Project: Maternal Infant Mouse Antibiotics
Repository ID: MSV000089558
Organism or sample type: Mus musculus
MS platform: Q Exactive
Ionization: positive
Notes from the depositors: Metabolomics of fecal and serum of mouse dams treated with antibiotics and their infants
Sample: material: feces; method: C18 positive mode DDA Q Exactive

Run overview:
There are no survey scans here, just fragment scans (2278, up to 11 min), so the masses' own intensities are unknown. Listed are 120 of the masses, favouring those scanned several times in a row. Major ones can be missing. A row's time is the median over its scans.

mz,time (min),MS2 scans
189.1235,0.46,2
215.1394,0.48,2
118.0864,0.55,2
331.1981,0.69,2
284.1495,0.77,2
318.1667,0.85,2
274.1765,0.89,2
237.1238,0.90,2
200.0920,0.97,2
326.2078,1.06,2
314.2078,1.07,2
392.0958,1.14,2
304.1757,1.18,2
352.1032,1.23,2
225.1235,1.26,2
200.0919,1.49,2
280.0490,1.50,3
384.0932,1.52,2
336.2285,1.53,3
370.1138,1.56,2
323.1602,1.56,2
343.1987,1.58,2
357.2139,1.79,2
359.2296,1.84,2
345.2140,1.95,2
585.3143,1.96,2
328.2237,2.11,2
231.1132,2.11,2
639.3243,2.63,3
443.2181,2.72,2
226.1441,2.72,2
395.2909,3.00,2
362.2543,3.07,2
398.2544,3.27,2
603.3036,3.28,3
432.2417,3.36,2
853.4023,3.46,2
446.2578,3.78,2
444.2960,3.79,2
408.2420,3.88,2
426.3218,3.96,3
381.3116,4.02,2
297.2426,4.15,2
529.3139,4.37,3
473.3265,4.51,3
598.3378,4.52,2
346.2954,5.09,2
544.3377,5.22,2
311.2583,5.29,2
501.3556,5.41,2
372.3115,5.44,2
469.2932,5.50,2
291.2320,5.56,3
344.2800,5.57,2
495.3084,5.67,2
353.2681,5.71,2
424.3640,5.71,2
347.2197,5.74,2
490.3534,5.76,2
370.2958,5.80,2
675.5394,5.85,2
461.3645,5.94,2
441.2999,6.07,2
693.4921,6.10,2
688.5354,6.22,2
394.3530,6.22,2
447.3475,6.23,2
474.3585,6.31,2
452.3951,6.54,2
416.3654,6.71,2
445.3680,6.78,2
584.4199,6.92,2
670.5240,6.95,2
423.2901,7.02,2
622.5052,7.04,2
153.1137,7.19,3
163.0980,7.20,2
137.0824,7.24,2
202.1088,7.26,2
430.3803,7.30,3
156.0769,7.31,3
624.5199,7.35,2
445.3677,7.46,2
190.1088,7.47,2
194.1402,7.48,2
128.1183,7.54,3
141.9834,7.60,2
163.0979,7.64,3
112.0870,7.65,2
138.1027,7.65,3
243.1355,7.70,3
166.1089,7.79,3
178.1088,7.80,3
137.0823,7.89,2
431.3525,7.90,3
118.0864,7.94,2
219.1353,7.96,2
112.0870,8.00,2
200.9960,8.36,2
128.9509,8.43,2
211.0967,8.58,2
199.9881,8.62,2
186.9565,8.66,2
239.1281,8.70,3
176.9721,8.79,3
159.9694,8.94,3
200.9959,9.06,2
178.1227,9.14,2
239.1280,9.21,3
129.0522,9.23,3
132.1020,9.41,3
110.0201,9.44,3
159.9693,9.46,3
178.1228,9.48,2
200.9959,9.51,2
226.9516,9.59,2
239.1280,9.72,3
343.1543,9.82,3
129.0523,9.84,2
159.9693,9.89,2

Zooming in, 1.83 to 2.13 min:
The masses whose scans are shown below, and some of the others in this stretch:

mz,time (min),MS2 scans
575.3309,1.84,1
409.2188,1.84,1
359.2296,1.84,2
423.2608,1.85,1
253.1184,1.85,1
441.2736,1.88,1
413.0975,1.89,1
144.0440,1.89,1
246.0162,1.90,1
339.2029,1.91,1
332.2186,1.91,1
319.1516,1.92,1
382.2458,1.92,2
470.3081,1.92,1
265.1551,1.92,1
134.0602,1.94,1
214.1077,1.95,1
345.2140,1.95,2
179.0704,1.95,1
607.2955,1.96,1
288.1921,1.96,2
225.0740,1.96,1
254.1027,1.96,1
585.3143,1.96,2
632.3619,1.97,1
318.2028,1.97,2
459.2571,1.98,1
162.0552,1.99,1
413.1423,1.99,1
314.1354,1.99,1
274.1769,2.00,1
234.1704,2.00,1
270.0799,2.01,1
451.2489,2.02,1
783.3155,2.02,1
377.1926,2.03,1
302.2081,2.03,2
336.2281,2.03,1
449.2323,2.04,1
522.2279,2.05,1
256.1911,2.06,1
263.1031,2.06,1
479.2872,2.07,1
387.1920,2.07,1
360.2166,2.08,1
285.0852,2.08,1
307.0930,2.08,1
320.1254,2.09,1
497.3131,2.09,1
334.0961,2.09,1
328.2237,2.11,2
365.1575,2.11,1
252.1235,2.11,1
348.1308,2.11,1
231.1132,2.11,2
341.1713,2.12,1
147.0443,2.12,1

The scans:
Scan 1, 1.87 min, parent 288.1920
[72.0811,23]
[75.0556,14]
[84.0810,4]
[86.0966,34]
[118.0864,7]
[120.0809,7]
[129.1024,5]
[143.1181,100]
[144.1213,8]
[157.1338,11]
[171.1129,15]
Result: Ion C13H26N3O4+, likely [M+H]+ of C13H25N3O4; structure open.
Chance of each structure for C13H25N3O4 [M+H]+: 23% Gly-Ile-Val, CCC(C)C(NC(=O)CN)C(=O)NC(C(=O)O)C(C)C; 7% Gly-Leu-Val, CC(C)CC(NC(=O)CN)C(=O)NC(C(=O)O)C(C)C; 70% something else
Peak assignments: 72.0811 = C4H10N+; 75.0556 = C2H7N2O+; 84.0810 = C5H10N+; 86.0966 = C5H12N+; 118.0864 = C5H12NO2+; 120.0809 = C8H10N+; 129.1024 = C6H13N2O+; 143.1181 = C7H15N2O+; 157.1338 = C8H17N2O+; 171.1129 = C8H15N2O2+

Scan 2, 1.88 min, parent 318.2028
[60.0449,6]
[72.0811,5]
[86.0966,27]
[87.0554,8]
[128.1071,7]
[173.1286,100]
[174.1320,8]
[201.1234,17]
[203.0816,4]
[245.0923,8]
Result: Ion C14H28N3O5+, likely [M+H]+ of C14H27N3O5; structure open. Class: Carboxylic acids and derivatives.
Chance of each structure for C14H27N3O5 [M+H]+: 35% Ser-Ile-Val, CCC(C)C(NC(=O)C(N)CO)C(=O)NC(C(=O)O)C(C)C; 11% Ser-Leu-Val, CC(C)CC(NC(=O)C(N)CO)C(=O)NC(C(=O)O)C(C)C; 54% something else
Peak assignments: 60.0449 = C2H6NO+; 72.0811 = C4H10N+; 86.0966 = C5H12N+; 87.0554 = C3H7N2O+; 128.1071 = C7H14NO+; 173.1286 = C8H17N2O2+; 201.1234 = C9H17N2O3+

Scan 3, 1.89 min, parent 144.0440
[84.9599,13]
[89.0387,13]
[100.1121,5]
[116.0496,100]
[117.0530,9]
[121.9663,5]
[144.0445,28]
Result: Ion formula C9H6NO+; adduct and structure open.
Chance of each structure for C9H7NO2 [M+H-H2O]+: 10% Indole-2-carboxylic acid, O=C(O)c1cc2ccccc2[nH]1; 3% 2-(Cyanomethyl)benzoic acid, N#CCc1ccccc1C(=O)O; 87% something else
Peak assignments: 89.0387 = C7H5+ loss of C2HNO; 116.0496 = C8H6N+ loss of CO; 144.0445 = precursor

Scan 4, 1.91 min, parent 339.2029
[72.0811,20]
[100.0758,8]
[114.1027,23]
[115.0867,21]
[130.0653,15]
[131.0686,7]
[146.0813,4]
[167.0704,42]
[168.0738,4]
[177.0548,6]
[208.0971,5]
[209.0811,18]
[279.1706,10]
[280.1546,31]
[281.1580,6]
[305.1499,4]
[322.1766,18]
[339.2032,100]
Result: Ion C16H27N4O4+, likely [M+H]+ of C16H26N4O4; structure open.
Chance of each structure for C16H26N4O4 [M+H]+: 12% COc1cc(CCC(=O)NCCCCN=C(N)N)cc(OC)c1O (in silico); 88% something else
Peak assignments: 72.0811 = C4H10N+; 100.0758 = C5H10NO+; 114.1027 = C5H12N3+; 115.0867 = C5H11N2O+; 130.0653 = C9H8N+; 146.0813 = C6H12NO3+; 167.0704 = C9H11O3+; 177.0548 = C10H9O3+; 208.0971 = C11H14NO3+; 209.0811 = C11H13O4+; 279.1706 = C15H23N2O3+ loss of CH4N2O; 280.1546 = C15H22NO4+ loss of CH5N3; 322.1766 = C16H24N3O4+ loss of NH3; 339.2032 = precursor

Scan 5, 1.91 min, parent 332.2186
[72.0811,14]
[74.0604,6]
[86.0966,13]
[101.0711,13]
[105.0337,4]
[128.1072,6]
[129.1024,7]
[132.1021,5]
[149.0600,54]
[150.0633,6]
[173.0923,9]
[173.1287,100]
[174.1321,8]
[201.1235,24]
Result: Ion C15H30N3O5+, likely [M+H]+ of C15H29N3O5; structure open.
Chance of each structure for C15H29N3O5 [M+H]+: 21% Thr-Val-Leu, CC(C)CC(NC(=O)C(NC(=O)C(N)C(C)O)C(C)C)C(=O)O; 9% Thr-Val-Ile, CCC(C)C(NC(=O)C(NC(=O)C(N)C(C)O)C(C)C)C(=O)O; 70% something else
Peak assignments: 72.0811 = C4H10N+; 74.0604 = C3H8NO+; 86.0966 = C5H12N+; 101.0711 = C4H9N2O+; 105.0337 = C7H5O+; 128.1072 = C7H14NO+; 129.1024 = C6H13N2O+; 132.1021 = C6H14NO2+; 149.0600 = C9H9O2+; 173.0923 = C7H13N2O3+; 173.1287 = C8H17N2O2+; 201.1235 = C9H17N2O3+

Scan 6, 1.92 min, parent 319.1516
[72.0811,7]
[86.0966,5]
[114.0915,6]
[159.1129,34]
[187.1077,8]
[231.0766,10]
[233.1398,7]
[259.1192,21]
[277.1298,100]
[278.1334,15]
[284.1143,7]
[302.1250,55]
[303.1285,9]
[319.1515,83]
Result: Best ion formula, uncertain: C14H19N6O3+.
Peak assignments: 72.0811 = C4H10N+; 86.0966 = C5H12N+; 114.0915 = C6H12NO+; 159.1129 = C7H15N2O2+; 187.1077 = C8H15N2O3+; 231.0766 = C12H11N2O3+ loss of C2H8N4; 233.1398 = C12H17N4O+ loss of C2H2N2O2; 259.1192 = C13H15N4O2+ loss of CH4N2O; 277.1298 = C13H17N4O3+ loss of CH2N2; 284.1143 = C14H14N5O2+ loss of H2O + NH3; 302.1250 = C14H16N5O3+ loss of NH3; 319.1515 = precursor

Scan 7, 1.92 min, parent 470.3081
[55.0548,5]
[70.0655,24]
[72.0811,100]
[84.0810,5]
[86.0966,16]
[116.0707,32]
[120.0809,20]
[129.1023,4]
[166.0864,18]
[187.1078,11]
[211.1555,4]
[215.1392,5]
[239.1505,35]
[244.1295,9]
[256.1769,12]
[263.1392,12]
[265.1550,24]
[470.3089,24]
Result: Ion C21H40N7O5+, likely [M+H]+ of C21H39N7O5; structure open. Class: Polypeptides.
Chance of each structure for C21H39N7O5 [M+H]+: 15% CC(C)C(N)C(=O)NC(CCCNC(=N)N)C(=O)NC(C(=O)N1CCCC1C(=O)O)C(C)C (in silico); 85% something else
Peak assignments: 55.0548 = C4H7+; 70.0655 = C4H8N+; 72.0811 = C4H10N+; 84.0810 = C5H10N+; 86.0966 = C5H12N+; 116.0707 = C5H10NO2+; 120.0809 = C8H10N+; 129.1023 = C6H13N2O+; 166.0864 = C9H12NO2+; 187.1078 = C8H15N2O3+; 211.1555 = C10H19N4O+; 215.1392 = C10H19N2O3+; 239.1505 = C11H19N4O2+; 244.1295 = C10H18N3O4+; 256.1769 = C11H22N5O2+; 263.1392 = C14H19N2O3+; 265.1550 = C14H21N2O3+; 470.3089 = precursor

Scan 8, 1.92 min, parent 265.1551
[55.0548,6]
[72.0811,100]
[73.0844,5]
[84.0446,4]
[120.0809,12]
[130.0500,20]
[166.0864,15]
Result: C14H20N2O3, seen as [M+H]+. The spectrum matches Valylphenylalanine, C(=O)(NC(Cc1ccccc1)C(=O)O)C(N)C(C)C (MSI level 2). Compound class: Organic acids and derivatives / Carboxylic acids and derivatives.
Peak assignments: 55.0548 = C4H7+; 72.0811 = C4H10N+ valine immonium; 120.0809 = C8H10N+ phenylalanine immonium; 166.0864 = C9H12NO2+ (*NC(Cc1ccccc1)C(=O)O)

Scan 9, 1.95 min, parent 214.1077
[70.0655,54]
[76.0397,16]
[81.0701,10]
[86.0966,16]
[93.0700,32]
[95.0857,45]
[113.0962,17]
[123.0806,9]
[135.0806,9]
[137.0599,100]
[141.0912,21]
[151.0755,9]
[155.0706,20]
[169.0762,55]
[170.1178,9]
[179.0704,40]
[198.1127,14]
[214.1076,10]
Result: Best ion formula, uncertain: C10H16NO4+.
Peak assignments: 70.0655 = C4H8N+; 76.0397 = C2H6NO2+; 81.0701 = C6H9+; 86.0966 = C5H12N+; 93.0700 = C7H9+; 95.0857 = C7H11+; 113.0962 = C7H13O+; 123.0806 = C8H11O+ loss of C2H5NO3; 135.0806 = C9H11O+ loss of CH5NO3; 137.0599 = C8H9O2+ loss of C2H7NO2; 141.0912 = C8H13O2+ loss of C2H3NO2; 151.0755 = C9H11O2+ loss of CH5NO2; 155.0706 = C8H11O3+ loss of C2H5NO; 170.1178 = C9H16NO2+ loss of CO2; 179.0704 = C10H11O3+ loss of H2O + NH3; 214.1076 = precursor

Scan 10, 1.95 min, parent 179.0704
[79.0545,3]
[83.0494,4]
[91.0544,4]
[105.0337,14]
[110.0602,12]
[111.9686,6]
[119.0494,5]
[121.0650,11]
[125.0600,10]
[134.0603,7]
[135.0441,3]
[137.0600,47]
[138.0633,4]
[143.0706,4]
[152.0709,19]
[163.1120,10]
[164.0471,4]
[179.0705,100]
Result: Ion C10H11O3+, likely [M+H]+ of C10H10O3; structure open.
Peak assignments: 79.0545 = C6H7+; 83.0494 = C5H7O+ loss of C5H4O2; 91.0544 = C7H7+ loss of C3H4O3; 105.0337 = C7H5O+ loss of C3H6O2; 119.0494 = C8H7O+ loss of C2H4O2; 121.0650 = C8H9O+ loss of C2H2O2; 125.0600 = C7H9O2+ loss of C3H2O; 135.0441 = C8H7O2+ loss of C2H4O; 137.0600 = C8H9O2+ loss of C2H2O; 179.0705 = precursor

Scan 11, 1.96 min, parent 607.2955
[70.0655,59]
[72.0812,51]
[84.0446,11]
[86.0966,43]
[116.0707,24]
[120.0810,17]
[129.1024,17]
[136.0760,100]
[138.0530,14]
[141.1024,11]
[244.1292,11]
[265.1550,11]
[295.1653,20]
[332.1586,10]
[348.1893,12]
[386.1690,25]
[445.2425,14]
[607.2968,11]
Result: Ion C27H44N4NaO10+, likely [M+Na]+ of C27H44N4O10; structure open. Another ion of the same compound would help confirm this.
Peak assignments: 70.0655 = C4H8N+; 72.0812 = C4H10N+; 84.0446 = C4H6NO+; 86.0966 = C5H12N+; 116.0707 = C5H10NO2+; 120.0810 = C8H10N+; 129.1024 = C6H13N2O+; 136.0760 = C8H10NO+; 138.0530 = C5H9NNaO2+; 141.1024 = C7H13N2O+; 244.1292 = C10H18N3O4+; 265.1550 = C14H21N2O3+; 295.1653 = C15H23N2O4+; 332.1586 = C15H23N3NaO4+; 348.1893 = C16H27N3NaO4+; 386.1690 = C18H25N3NaO5+; 445.2425 = C21H34N4NaO5+; 607.2968 = precursor

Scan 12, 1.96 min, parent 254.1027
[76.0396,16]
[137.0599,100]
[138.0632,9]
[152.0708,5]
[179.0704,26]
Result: Ion formula C12H16NO5+; adduct and structure open. Class: Carboxylic acids and derivatives.
Peak assignments: 76.0396 = C2H6NO2+; 137.0599 = C8H9O2+; 152.0708 = C8H10NO2+; 179.0704 = C10H11O3+ loss of C2H5NO2

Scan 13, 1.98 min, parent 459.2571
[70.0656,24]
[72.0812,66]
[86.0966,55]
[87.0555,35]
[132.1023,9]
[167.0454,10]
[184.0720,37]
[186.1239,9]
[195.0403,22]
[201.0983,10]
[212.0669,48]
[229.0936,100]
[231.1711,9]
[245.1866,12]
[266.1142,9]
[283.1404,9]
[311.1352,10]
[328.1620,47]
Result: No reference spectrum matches. Ranked ion formulas (unconfirmed): C19H35N6O7+ 0.15. By mass alone: 132.1023 C6H14NO2+, 87.0555 C3H7N2O+, 86.0966 C5H12N+, 72.0812 C4H10N+, 70.0656 C4H8N+. Possible markers: 70.0656 (proline immonium).

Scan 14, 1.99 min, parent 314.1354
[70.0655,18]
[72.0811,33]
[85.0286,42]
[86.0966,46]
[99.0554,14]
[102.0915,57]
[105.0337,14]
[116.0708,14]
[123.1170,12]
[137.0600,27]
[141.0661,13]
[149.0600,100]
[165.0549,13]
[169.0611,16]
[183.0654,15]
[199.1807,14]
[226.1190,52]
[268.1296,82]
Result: Best ion formula, uncertain: C13H20N3O6+. Class: Carboxylic acids and derivatives.
Peak assignments: 70.0655 = C4H8N+; 72.0811 = C4H10N+; 85.0286 = C4H5O2+; 86.0966 = C5H12N+; 99.0554 = C4H7N2O+; 102.0915 = C5H12NO+; 105.0337 = C7H5O+; 116.0708 = C5H10NO2+; 123.1170 = C9H15+; 137.0600 = C8H9O2+; 141.0661 = C6H9N2O2+; 149.0600 = C9H9O2+; 165.0549 = C9H9O3+; 169.0611 = C7H9N2O3+; 183.0654 = C9H11O4+; 226.1190 = C10H16N3O3+ loss of C3H4O3; 268.1296 = C12H18N3O4+ loss of CH2O2

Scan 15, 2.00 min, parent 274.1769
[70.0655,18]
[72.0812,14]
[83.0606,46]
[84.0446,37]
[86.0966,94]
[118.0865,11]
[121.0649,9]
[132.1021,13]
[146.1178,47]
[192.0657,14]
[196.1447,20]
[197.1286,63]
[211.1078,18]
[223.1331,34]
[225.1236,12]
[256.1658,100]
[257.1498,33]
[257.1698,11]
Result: Ion C12H24N3O4+, likely [M+H]+ of C12H23N3O4; structure open. Class: Carboxylic acids and derivatives.
Chance of each structure for C12H23N3O4 [M+H]+: 18% COC(=O)C(CC(C)C)NC(=O)C(N)CCC(N)=O (in silico); 82% something else
Peak assignments: 70.0655 = C4H8N+; 72.0812 = C4H10N+; 83.0606 = C4H7N2+; 84.0446 = C4H6NO+; 86.0966 = C5H12N+; 118.0865 = C5H12NO2+; 121.0649 = C8H9O+; 132.1021 = C6H14NO2+; 146.1178 = C7H16NO2+; 196.1447 = C10H18N3O+ loss of C2H6O3; 197.1286 = C10H17N2O2+ loss of C2H7NO2; 211.1078 = C10H15N2O3+; 225.1236 = C11H17N2O3+; 256.1658 = C12H22N3O3+ loss of H2O; 257.1498 = C12H21N2O4+ loss of NH3

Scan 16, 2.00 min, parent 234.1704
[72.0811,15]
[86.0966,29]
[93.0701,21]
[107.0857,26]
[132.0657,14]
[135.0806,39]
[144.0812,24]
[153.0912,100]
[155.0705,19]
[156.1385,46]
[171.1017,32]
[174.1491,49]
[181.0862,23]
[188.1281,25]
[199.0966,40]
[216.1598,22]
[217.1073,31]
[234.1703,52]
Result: Ion formula C11H24NO4+; adduct and structure open.
Peak assignments: 72.0811 = C4H10N+; 86.0966 = C5H12N+; 93.0701 = C7H9+; 107.0857 = C8H11+; 132.0657 = C5H10NO3+; 135.0806 = C9H11O+; 153.0912 = C9H13O2+; 156.1385 = C9H18NO+ loss of C2H6O3; 171.1017 = C9H15O3+; 174.1491 = C9H20NO2+ loss of C2H4O2; 188.1281 = C9H18NO3+ loss of C2H6O; 216.1598 = C11H22NO3+ loss of H2O; 234.1703 = precursor

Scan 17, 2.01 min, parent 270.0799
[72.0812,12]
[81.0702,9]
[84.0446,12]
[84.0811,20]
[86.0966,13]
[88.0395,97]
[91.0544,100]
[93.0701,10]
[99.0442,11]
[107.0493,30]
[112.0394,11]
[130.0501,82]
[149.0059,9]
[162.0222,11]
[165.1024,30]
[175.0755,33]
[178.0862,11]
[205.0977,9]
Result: Best ion formula, uncertain: C12H16NO4S+.
Peak assignments: 72.0812 = C4H10N+; 81.0702 = C6H9+; 84.0446 = C4H6NO+; 84.0811 = C5H10N+; 86.0966 = C5H12N+; 88.0395 = C3H6NO2+; 91.0544 = C7H7+; 93.0701 = C7H9+; 99.0442 = C5H7O2+; 107.0493 = C7H7O+; 112.0394 = C5H6NO2+; 130.0501 = C5H8NO3+; 149.0059 = C8H5OS+; 162.0222 = C5H8NO3S+; 175.0755 = C11H11O2+ loss of CH5NO2S; 178.0862 = C10H12NO2+ loss of C2H4O2S

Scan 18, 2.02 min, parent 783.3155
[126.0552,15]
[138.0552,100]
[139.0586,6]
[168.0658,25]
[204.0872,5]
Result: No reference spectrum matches. Formula: undetermined. By mass alone: 168.0658 C8H10NO3+, 138.0552 C7H8NO2+, 126.0552 C6H8NO2+.

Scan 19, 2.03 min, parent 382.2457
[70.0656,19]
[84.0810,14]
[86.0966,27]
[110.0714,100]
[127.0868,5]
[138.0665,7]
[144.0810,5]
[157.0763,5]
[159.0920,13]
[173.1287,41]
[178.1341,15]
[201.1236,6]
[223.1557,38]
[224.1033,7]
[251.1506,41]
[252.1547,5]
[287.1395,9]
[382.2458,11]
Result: [M+H]+ of C18H31N5O4; a weak lead is CCC(C)C(NC(=O)C(Cc1cnc[nH]1)NC(=O)C(N)CC(C)C)C(=O)O or something close to it. Class: Polypeptides.
Peak assignments: 70.0656 = C4H8N+; 84.0810 = C5H10N+; 86.0966 = C5H12N+; 110.0714 = C5H8N3+; 127.0868 = C6H11N2O+; 138.0665 = C6H8N3O+; 144.0810 = C10H10N+; 157.0763 = C10H9N2+; 159.0920 = C10H11N2+; 173.1287 = C8H17N2O2+; 178.1341 = C10H16N3+; 201.1236 = C9H17N2O3+; 223.1557 = C11H19N4O+; 224.1033 = C10H14N3O3+; 251.1506 = C12H19N4O2+; 382.2458 = precursor

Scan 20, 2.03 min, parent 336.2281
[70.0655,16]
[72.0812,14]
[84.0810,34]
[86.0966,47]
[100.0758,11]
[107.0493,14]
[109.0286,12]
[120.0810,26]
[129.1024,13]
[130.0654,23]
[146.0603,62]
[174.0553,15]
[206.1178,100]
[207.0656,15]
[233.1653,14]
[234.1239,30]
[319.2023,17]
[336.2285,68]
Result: Ion C18H30N3O3+, likely [M+H]+ of C18H29N3O3; structure open. This scan alone may not settle the call.
Chance of each structure for C18H29N3O3 [M+H]+: 18% CC(=O)NCCCCNCCCNC(=O)CCc1ccc(O)cc1 (in silico); 82% something else
Peak assignments: 70.0655 = C4H8N+; 72.0812 = C4H10N+; 84.0810 = C5H10N+; 86.0966 = C5H12N+; 100.0758 = C5H10NO+; 107.0493 = C7H7O+; 109.0286 = C6H5O2+; 120.0810 = C8H10N+; 129.1024 = C6H13N2O+; 130.0654 = C9H8N+; 146.0603 = C9H8NO+; 174.0553 = C10H8NO2+; 206.1178 = C12H16NO2+; 233.1653 = C14H21N2O+; 234.1239 = C12H16N3O2+; 319.2023 = C18H27N2O3+ loss of NH3; 336.2285 = precursor

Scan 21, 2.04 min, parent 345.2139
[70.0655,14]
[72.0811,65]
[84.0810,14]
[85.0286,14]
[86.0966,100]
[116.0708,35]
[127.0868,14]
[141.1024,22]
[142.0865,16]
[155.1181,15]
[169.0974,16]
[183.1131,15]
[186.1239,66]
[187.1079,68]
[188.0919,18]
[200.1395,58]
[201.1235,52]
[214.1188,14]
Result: Ion C15H29N4O5+, likely [M+H]+ of C15H28N4O5; structure open.
Peak assignments: 70.0655 = C4H8N+; 72.0811 = C4H10N+; 84.0810 = C5H10N+; 85.0286 = C4H5O2+; 86.0966 = C5H12N+; 116.0708 = C5H10NO2+; 127.0868 = C6H11N2O+; 141.1024 = C7H13N2O+; 142.0865 = C7H12NO2+; 155.1181 = C8H15N2O+; 169.0974 = C8H13N2O2+; 183.1131 = C9H15N2O2+; 186.1239 = C8H16N3O2+; 187.1079 = C8H15N2O3+; 188.0919 = C8H14NO4+; 200.1395 = C9H18N3O2+; 201.1235 = C9H17N2O3+; 214.1188 = C9H16N3O3+

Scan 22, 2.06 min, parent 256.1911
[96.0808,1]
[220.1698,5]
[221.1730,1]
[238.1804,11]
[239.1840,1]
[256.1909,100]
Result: Ion C14H26NO3+, likely [M+H]+ of C14H25NO3; structure open.
Peak assignments: 96.0808 = C6H10N+; 220.1698 = C14H22NO+ loss of 2 H2O; 238.1804 = C14H24NO2+ loss of H2O; 256.1909 = precursor

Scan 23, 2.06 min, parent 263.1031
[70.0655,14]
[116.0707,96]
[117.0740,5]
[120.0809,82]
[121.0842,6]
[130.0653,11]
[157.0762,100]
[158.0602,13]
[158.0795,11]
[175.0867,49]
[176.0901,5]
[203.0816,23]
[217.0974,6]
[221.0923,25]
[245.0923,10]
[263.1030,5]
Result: Ion C13H15N2O4+, likely [M+H]+ of C13H14N2O4; structure open.
Chance of each structure for C13H14N2O4 [M+H]+: 16% CC(=O)N1C(C(=O)O)CC2(O)c3ccccc3NC12; 84% something else
Peak assignments: 70.0655 = C4H8N+; 116.0707 = C5H10NO2+; 120.0809 = C8H10N+; 130.0653 = C9H8N+; 157.0762 = C10H9N2+; 158.0602 = C10H8NO+; 175.0867 = C10H11N2O+ loss of C3H4O3; 203.0816 = C11H11N2O2+ loss of C2H4O2; 217.0974 = C12H13N2O2+ loss of CH2O2; 221.0923 = C11H13N2O3+ loss of C2H2O; 245.0923 = C13H13N2O3+ loss of H2O; 263.1030 = precursor

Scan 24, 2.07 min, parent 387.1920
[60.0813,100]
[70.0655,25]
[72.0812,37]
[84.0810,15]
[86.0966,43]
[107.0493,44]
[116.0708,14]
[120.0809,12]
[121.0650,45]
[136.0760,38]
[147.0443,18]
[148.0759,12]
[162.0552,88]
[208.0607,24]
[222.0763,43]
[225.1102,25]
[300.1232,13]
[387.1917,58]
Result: Ion C21H27N2O5+, likely [M]+ of C21H27N2O5; structure open. Class: Carboxylic acids and derivatives.
Chance of each structure for C21H27N2O5 [M]+: 22% C[N+](C)(C)C(Cc1ccc(O)cc1)C(=O)NC(Cc1ccc(O)cc1)C(=O)O (in silico); 78% something else
Peak assignments: 60.0813 = C3H10N+; 70.0655 = C4H8N+; 72.0812 = C4H10N+; 84.0810 = C5H10N+; 86.0966 = C5H12N+; 107.0493 = C7H7O+; 116.0708 = C5H10NO2+; 120.0809 = C8H10N+; 121.0650 = C8H9O+; 136.0760 = C8H10NO+; 147.0443 = C9H7O2+; 148.0759 = C9H10NO+; 162.0552 = C9H8NO2+; 208.0607 = C10H10NO4+; 222.0763 = C11H12NO4+; 300.1232 = C17H18NO4+ loss of C4H9NO; 387.1917 = precursor

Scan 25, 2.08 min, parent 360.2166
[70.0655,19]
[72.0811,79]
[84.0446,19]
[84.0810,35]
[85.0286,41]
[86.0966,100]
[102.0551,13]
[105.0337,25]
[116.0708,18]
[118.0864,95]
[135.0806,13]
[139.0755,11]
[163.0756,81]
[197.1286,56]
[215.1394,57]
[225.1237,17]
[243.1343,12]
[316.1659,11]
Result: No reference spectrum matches. Ranked ion formulas (unconfirmed): C21H30NO4+ 0.18. By mass alone: 139.0755 C8H11O2+, 135.0806 C9H11O+, 118.0864 C5H12NO2+, 116.0708 C5H10NO2+, 102.0551 C4H8NO2+, 86.0966 C5H12N+, 85.0286 C4H5O2+, 84.0810 C5H10N+, 84.0446 C4H6NO+, 72.0811 C4H10N+, 70.0655 C4H8N+. Possible markers: 86.0966 (leucine or isoleucine immonium), 84.0810 (lysine or pipecolate immonium), 84.0446 (glutamate or glutamine fragment).

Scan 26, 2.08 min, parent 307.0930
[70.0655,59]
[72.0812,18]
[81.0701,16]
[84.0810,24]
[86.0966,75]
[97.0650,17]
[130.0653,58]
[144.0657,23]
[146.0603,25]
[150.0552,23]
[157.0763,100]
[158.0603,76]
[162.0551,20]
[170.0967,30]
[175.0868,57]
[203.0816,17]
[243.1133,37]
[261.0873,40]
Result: Ion C14H15N2O6+, likely [M+H]+ of C14H14N2O6; structure open.
Peak assignments: 70.0655 = C4H8N+; 72.0812 = C4H10N+; 81.0701 = C6H9+; 84.0810 = C5H10N+; 97.0650 = C6H9O+; 130.0653 = C9H8N+; 144.0657 = C6H10NO3+; 146.0603 = C9H8NO+; 150.0552 = C8H8NO2+; 157.0763 = C10H9N2+; 158.0603 = C10H8NO+; 162.0551 = C9H8NO2+; 170.0967 = C12H12N+; 175.0868 = C10H11N2O+; 203.0816 = C11H11N2O2+; 261.0873 = C13H13N2O4+ loss of CH2O2

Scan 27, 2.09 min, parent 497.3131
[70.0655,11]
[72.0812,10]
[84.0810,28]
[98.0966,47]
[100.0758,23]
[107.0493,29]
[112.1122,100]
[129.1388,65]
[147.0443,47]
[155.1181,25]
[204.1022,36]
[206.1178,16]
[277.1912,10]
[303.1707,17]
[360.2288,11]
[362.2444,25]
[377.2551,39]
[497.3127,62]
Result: Ion C28H41N4O4+, likely [M+H]+ of C28H40N4O4; structure open.
Chance of each structure for C28H40N4O4 [M+H]+: 20% O=C1CC(c2ccc(O)cc2)NCCCNCCCCN(C(=O)CCc2ccc(O)cc2)CCCN1 (in silico); 80% something else
Peak assignments: 70.0655 = C4H8N+; 72.0812 = C4H10N+; 84.0810 = C5H10N+; 98.0966 = C6H12N+; 100.0758 = C5H10NO+; 107.0493 = C7H7O+; 112.1122 = C7H14N+; 129.1388 = C7H17N2+; 147.0443 = C9H7O2+; 155.1181 = C8H15N2O+; 204.1022 = C12H14NO2+; 206.1178 = C12H16NO2+; 277.1912 = C16H25N2O2+; 303.1707 = C17H23N2O3+; 360.2288 = C20H30N3O3+; 362.2444 = C20H32N3O3+; 377.2551 = C20H33N4O3+; 497.3127 = precursor

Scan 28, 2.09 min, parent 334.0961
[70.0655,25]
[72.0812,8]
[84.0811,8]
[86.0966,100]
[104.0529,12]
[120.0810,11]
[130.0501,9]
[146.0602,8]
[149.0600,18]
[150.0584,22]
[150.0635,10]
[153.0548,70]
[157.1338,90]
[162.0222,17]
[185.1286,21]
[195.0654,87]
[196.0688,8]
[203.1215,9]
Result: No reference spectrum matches. Formula: undetermined. By mass alone: 153.0548 C8H9O3+, 130.0501 C5H8NO3+, 120.0810 C8H10N+, 86.0966 C5H12N+, 84.0811 C5H10N+, 72.0812 C4H10N+, 70.0655 C4H8N+. Possible markers: 86.0966 (leucine or isoleucine immonium), 70.0655 (proline immonium).

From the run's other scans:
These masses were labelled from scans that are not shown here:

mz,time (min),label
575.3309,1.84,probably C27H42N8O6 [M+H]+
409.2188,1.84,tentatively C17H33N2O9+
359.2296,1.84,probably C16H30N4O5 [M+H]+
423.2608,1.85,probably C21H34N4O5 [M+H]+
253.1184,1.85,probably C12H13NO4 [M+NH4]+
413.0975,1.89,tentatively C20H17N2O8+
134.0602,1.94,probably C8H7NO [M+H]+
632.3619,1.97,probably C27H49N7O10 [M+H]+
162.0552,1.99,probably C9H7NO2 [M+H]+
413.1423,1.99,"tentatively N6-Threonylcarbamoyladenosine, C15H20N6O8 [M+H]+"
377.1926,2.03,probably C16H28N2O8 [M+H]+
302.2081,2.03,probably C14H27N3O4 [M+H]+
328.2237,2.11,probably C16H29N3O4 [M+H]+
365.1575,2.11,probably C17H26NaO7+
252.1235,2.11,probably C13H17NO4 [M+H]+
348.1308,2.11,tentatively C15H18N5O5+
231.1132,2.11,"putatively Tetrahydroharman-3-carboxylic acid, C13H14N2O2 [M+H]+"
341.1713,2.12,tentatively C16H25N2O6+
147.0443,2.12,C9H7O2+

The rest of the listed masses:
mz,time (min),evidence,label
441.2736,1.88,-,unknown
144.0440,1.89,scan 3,C9H6NO+
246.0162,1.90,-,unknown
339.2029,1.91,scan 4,probably C16H26N4O4 [M+H]+
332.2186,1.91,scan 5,probably C15H29N3O5 [M+H]+
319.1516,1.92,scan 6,tentatively C14H19N6O3+
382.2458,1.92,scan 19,"tentatively CCC(C)C(NC(=O)C(Cc1cnc[nH]1)NC(=O)C(N)CC(C)C)C(=O)O or an isomer, C18H31N5O4 [M+H]+"
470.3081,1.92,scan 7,probably C21H39N7O5 [M+H]+
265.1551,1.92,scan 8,"putatively Valylphenylalanine, C14H20N2O3 [M+H]+"
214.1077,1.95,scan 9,tentatively C10H16NO4+
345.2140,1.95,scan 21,probably C15H28N4O5 [M+H]+
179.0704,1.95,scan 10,probably C10H10O3 [M+H]+
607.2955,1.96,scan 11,probably C27H44N4O10 [M+Na]+
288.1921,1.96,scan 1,probably C13H25N3O4 [M+H]+
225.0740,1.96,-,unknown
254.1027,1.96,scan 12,C12H16NO5+
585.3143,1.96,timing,probably [M+H]+ of the molecule that gives 607.2955 (C27H44N4O10)
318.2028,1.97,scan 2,probably C14H27N3O5 [M+H]+
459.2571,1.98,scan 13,unknown
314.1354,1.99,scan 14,tentatively C13H20N3O6+
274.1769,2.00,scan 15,probably C12H23N3O4 [M+H]+
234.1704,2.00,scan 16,C11H24NO4+
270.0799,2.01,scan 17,tentatively C12H16NO4S+
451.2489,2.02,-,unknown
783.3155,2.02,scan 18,unknown
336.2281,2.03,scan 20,probably C18H29N3O3 [M+H]+
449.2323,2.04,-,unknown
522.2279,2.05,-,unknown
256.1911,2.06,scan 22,probably C14H25NO3 [M+H]+
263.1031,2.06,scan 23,probably C13H14N2O4 [M+H]+
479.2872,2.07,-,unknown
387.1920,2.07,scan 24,probably C21H27N2O5 [M]+
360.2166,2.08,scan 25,unknown
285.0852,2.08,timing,probably [M+Na]+ of the molecule that gives 263.1031 (C13H14N2O4)
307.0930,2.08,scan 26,probably C14H14N2O6 [M+H]+
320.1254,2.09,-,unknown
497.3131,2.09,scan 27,probably C28H40N4O4 [M+H]+
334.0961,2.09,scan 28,unknown

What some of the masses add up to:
- At 1.96 min, 2 masses probably come from one molecule, C27H44N4O10: 607.2955 [M+Na]+ and 585.3143 [M+H]+.
- At 2.06 min, 2 masses probably come from one molecule, C13H14N2O4: 263.1031 [M+H]+ and 285.0852 [M+Na]+.